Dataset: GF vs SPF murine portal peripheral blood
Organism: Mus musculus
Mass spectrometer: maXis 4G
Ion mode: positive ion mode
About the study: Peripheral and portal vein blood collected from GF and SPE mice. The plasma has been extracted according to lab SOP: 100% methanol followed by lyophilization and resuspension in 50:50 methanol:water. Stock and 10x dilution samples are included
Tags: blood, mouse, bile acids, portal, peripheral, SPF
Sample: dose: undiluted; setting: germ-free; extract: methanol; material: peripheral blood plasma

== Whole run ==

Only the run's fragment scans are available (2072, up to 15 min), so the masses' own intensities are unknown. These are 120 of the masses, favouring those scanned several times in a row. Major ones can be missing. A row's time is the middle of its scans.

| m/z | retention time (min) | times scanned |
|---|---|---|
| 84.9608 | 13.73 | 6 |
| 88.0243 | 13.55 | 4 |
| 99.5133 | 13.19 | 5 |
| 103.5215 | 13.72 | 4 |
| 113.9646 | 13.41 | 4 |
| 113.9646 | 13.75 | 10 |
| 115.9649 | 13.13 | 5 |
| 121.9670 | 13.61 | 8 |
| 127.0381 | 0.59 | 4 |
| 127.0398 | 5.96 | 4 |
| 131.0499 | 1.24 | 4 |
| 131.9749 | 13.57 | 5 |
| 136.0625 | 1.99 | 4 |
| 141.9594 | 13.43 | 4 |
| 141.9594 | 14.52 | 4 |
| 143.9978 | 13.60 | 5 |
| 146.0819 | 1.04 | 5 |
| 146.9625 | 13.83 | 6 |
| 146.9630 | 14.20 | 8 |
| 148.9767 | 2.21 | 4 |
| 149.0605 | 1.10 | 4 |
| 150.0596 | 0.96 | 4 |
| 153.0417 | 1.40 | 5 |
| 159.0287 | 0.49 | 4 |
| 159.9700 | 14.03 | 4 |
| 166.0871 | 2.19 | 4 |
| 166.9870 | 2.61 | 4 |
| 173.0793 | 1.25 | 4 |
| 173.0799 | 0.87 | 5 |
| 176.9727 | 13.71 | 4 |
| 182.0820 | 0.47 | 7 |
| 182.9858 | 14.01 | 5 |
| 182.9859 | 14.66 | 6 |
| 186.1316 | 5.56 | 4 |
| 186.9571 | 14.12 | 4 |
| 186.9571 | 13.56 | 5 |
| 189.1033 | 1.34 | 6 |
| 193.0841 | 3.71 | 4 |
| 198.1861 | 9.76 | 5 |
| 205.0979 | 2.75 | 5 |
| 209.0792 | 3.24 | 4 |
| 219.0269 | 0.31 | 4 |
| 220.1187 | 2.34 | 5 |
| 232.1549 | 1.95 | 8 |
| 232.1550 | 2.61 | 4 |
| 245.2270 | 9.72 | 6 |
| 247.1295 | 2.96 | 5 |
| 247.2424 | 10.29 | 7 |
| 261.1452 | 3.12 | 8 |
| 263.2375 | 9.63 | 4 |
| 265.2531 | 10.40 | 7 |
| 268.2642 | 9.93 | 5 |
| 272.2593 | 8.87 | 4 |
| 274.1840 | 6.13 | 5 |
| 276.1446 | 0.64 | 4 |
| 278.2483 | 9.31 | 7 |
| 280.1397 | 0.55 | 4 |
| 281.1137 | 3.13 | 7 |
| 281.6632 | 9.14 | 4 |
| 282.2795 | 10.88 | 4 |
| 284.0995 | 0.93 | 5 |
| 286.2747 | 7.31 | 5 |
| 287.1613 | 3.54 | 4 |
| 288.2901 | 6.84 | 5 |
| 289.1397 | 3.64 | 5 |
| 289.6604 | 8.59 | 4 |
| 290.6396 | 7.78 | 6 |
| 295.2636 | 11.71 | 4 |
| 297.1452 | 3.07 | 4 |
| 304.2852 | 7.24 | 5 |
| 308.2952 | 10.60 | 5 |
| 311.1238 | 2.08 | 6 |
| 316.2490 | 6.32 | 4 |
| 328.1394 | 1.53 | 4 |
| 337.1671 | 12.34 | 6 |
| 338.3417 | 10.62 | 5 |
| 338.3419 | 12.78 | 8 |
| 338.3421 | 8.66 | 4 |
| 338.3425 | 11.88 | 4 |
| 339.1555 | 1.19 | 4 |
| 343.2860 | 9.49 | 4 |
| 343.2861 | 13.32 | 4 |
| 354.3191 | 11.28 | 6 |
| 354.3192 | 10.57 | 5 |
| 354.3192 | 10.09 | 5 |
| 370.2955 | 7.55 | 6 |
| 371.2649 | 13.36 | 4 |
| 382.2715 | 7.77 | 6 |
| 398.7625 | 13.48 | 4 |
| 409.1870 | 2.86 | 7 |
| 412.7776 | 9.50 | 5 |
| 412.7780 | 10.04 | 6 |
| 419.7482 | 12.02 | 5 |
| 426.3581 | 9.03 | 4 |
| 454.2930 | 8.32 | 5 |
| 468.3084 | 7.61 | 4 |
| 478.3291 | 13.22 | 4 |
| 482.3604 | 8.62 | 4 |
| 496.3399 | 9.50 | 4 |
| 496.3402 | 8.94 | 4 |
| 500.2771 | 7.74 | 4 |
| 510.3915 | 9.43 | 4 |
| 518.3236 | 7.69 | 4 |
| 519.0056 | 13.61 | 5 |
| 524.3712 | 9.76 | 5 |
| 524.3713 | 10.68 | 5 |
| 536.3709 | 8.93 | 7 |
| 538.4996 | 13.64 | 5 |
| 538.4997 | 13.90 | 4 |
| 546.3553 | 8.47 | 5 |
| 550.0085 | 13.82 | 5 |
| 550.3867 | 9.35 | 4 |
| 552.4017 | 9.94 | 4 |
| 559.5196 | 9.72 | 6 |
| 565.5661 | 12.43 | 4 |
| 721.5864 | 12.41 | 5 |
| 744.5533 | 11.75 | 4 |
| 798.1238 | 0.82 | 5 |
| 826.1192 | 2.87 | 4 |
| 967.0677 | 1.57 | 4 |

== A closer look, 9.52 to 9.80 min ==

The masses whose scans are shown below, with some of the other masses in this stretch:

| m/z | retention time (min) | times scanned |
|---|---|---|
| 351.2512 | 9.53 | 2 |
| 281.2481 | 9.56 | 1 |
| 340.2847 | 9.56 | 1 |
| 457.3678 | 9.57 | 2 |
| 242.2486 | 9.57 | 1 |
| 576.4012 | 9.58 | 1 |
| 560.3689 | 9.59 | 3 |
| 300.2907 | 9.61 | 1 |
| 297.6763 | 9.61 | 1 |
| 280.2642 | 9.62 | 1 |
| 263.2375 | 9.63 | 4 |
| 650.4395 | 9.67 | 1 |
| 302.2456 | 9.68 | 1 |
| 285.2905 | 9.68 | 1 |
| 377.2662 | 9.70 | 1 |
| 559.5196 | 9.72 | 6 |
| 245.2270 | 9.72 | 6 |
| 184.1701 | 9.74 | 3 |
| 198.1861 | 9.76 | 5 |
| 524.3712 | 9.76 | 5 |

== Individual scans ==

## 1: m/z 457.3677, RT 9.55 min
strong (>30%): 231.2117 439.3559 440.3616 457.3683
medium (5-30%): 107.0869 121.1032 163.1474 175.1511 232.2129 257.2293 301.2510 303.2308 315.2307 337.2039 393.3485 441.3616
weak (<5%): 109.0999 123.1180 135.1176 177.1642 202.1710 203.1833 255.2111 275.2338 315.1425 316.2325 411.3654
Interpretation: Likely formula C30H48O3 ([M+H]+, ion C30H49O3+).

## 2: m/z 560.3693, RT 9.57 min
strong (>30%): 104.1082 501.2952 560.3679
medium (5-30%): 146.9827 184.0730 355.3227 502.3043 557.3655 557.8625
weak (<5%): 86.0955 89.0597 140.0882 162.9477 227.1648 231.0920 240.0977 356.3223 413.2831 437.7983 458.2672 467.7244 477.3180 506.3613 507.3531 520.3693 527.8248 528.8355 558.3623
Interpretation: Fragments with one fitting formula: 104.1082 C5H14NO+, 89.0597 C4H9O2+. Commonly read as 104.1082 (choline), though other structures fit.

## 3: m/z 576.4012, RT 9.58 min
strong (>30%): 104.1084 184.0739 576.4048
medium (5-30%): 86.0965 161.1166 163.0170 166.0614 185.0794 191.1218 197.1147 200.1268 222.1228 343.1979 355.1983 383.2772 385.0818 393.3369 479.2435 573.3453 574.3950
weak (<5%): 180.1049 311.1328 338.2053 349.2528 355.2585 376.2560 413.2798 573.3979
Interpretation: [M+H]+ of LPC 22:2, C30H58NO7P (rule-based lipid annotation).

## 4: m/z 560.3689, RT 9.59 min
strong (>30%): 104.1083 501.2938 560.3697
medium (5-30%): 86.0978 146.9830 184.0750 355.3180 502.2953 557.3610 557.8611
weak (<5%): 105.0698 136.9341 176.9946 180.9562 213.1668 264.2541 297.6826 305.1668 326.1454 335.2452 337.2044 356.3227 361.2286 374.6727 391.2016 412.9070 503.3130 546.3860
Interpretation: Composition C27H56NNaO7P+; not identified further. A better scan would help confirm this.

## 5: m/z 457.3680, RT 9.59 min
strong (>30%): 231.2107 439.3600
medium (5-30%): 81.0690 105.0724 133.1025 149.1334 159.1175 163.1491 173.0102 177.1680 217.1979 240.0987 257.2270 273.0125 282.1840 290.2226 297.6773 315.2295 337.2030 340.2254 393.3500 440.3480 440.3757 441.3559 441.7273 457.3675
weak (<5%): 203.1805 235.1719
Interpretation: Composition C30H49O3+; not identified further. Likely class: Prenol lipids.
Structure candidates for C30H48O3 [M+H]+, most likely first: Oleanolic acid, CC1(C)CCC2(C(=O)O)CCC3(C)C(=CCC4C5(C)CCC(O)C(C)(C)C5CCC43C)C2C1 10%; Masticadienolic acid, CC(=CCCC(C)C1CCC2(C)C3=CCC4C(C)(C)C(O)CCC4(C)C3CCC12C)C(=O)O 8%; 28-oxoallobetulin, CC1(C)CCC23CCC4(C)C(CCC5C6(C)CCC(O)C(C)(C)C6CCC54C)C2C1OC3=O 5%; CC1CCC2(CO)CCC3(C)C(=CC(=O)C4C5(C)CCC(O)C(C)(C)C5CCC43C)C2C1C 3%; something else 74%

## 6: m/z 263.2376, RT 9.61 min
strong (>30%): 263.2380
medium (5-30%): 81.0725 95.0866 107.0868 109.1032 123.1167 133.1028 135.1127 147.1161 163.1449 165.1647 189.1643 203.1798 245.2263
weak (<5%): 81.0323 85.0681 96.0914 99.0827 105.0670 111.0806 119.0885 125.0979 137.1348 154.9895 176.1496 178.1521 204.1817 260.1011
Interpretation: Composition C18H31O+; not identified further.

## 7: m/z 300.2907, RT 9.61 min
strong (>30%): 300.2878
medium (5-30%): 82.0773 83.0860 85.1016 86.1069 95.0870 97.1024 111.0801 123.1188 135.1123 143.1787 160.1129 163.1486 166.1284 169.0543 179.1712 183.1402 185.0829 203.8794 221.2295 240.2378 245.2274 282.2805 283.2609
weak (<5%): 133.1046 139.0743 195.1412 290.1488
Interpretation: Fragments with one fitting formula: 97.1024 C7H13+, 85.1016 C6H13+, 83.0860 C6H11+.

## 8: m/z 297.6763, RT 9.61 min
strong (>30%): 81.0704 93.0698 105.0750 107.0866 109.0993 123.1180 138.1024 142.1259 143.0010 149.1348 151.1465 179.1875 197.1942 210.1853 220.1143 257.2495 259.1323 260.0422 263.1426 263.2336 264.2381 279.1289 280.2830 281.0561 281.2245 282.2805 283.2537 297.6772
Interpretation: Fragments with one fitting formula: 93.0698 C7H9+, 81.0704 C6H9+.

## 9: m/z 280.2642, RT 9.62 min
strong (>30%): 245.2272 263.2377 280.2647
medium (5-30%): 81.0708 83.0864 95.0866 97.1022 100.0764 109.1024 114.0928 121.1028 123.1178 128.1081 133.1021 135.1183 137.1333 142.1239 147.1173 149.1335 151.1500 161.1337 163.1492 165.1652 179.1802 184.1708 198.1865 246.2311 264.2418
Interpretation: Composition C18H34NO+; not identified further.

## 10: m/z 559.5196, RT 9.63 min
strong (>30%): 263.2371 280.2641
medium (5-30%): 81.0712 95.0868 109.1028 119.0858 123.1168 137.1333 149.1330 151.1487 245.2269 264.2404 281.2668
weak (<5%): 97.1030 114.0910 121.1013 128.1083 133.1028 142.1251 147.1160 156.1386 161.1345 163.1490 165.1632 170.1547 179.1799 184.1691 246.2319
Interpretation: Composition C36H67N2O2+; not identified further.

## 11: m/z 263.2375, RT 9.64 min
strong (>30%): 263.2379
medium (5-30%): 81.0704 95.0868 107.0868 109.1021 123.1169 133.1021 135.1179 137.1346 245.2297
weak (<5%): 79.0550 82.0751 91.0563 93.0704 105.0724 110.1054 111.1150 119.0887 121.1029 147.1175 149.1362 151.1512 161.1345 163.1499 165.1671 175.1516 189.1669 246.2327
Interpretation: Composition C18H31O+; not identified further. A better scan would help confirm this.

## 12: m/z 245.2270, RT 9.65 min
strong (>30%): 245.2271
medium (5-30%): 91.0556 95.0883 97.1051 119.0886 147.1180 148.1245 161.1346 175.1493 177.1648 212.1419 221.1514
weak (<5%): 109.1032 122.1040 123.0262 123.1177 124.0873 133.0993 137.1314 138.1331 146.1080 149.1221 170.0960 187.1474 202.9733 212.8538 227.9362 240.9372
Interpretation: Neutral losses: C5H8 to 177.1648. Ion formula probably C18H29+. A better scan would help confirm this.

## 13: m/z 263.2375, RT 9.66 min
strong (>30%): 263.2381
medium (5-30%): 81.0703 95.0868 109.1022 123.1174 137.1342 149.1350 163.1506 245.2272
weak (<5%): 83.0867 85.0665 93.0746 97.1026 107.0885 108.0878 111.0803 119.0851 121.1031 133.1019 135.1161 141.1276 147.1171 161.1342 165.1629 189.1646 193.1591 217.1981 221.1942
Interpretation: Composition C18H31O+; not identified further. Likely class: Fatty Acyls.

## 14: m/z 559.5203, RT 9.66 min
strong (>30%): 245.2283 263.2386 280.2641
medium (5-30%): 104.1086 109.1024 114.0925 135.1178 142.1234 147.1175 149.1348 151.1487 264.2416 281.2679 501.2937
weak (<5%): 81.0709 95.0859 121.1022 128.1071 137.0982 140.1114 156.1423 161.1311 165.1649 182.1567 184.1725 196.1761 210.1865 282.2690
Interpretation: Composition C36H67N2O2+; not identified further.

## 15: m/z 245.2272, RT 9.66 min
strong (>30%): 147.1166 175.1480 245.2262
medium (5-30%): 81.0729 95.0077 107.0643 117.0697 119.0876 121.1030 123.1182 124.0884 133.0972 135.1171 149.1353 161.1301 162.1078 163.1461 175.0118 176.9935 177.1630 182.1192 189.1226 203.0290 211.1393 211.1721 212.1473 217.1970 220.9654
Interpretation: Neutral losses: C2H4 to 217.1970. Fragments with one fitting formula: 135.1171 C10H15+, 123.1182 C9H15+.

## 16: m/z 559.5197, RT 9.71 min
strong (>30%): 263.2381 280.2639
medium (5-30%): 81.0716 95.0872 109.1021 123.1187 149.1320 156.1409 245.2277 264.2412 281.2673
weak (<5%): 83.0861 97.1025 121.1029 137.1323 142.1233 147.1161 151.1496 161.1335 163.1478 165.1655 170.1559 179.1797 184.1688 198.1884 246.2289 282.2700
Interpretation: Composition C36H67N2O2+; not identified further.

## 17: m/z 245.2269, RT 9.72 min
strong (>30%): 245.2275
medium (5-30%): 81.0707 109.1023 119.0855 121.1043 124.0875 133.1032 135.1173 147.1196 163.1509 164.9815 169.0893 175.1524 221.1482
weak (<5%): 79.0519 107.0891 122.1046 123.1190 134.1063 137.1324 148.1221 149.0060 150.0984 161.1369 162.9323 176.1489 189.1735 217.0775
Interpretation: Ion formula probably C18H29+.

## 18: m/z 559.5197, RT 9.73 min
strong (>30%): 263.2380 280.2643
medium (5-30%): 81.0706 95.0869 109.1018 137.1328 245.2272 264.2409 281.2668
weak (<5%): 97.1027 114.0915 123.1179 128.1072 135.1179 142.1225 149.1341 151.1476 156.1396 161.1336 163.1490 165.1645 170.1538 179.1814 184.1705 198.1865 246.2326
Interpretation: Composition C36H67N2O2+; not identified further.

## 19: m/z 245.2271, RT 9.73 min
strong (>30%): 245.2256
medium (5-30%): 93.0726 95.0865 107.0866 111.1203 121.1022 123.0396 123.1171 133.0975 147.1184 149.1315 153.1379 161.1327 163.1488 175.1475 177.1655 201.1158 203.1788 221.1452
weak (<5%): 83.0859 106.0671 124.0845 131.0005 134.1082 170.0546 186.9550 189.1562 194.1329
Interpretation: Neutral losses: C5H8 to 177.1655. Fragments with one fitting formula: 163.1488 C12H19+, 161.1327 C12H17+, 123.1171 C9H15+, 121.1022 C9H13+, 95.0865 C7H11+.

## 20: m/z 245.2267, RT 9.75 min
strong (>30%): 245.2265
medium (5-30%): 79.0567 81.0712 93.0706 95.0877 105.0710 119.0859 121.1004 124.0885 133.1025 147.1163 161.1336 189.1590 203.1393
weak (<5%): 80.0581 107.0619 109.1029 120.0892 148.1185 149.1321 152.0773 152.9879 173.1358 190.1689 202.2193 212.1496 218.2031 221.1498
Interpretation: Composition C18H29+; not identified further. May be an in-source fragment.

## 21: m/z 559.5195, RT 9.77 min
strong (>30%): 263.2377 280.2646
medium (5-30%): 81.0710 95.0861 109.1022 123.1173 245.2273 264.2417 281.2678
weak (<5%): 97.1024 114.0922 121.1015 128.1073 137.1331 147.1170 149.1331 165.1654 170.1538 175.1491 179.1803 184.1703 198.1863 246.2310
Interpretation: Composition C36H67N2O2+; not identified further.

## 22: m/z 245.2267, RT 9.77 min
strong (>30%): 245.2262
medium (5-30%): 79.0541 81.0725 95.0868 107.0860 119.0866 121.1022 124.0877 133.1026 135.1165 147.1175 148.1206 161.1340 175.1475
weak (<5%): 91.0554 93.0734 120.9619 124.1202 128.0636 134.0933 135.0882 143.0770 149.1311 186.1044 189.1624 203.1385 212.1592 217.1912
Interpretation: Fragments with one fitting formula: 161.1340 C12H17+, 133.1026 C10H13+, 119.0866 C9H11+, 107.0860 C8H11+, 95.0868 C7H11+. Formula candidates: C18H29+, score 0.77.

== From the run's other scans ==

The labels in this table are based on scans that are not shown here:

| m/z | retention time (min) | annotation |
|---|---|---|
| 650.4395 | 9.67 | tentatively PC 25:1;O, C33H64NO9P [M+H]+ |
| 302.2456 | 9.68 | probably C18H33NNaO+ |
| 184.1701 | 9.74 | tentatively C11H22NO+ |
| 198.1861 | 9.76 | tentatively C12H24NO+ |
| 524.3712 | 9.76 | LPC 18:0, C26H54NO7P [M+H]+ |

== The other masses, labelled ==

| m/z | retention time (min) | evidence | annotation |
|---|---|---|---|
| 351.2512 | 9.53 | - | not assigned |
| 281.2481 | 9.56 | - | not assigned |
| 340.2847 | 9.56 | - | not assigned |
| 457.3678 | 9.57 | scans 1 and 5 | probably C30H48O3 [M+H]+ |
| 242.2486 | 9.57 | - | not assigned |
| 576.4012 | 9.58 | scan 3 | LPC 22:2, C30H58NO7P [M+H]+ |
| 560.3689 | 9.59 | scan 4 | probably C27H56NNaO7P+ |
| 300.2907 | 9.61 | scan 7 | not assigned |
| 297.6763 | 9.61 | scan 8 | not assigned |
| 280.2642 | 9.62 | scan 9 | C18H34NO+ |
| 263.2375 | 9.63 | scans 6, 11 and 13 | probably C18H31O+ |
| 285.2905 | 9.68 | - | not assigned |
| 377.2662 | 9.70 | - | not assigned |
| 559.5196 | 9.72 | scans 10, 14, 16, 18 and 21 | C36H67N2O2+ |
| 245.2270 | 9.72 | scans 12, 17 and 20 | tentatively C18H29+ |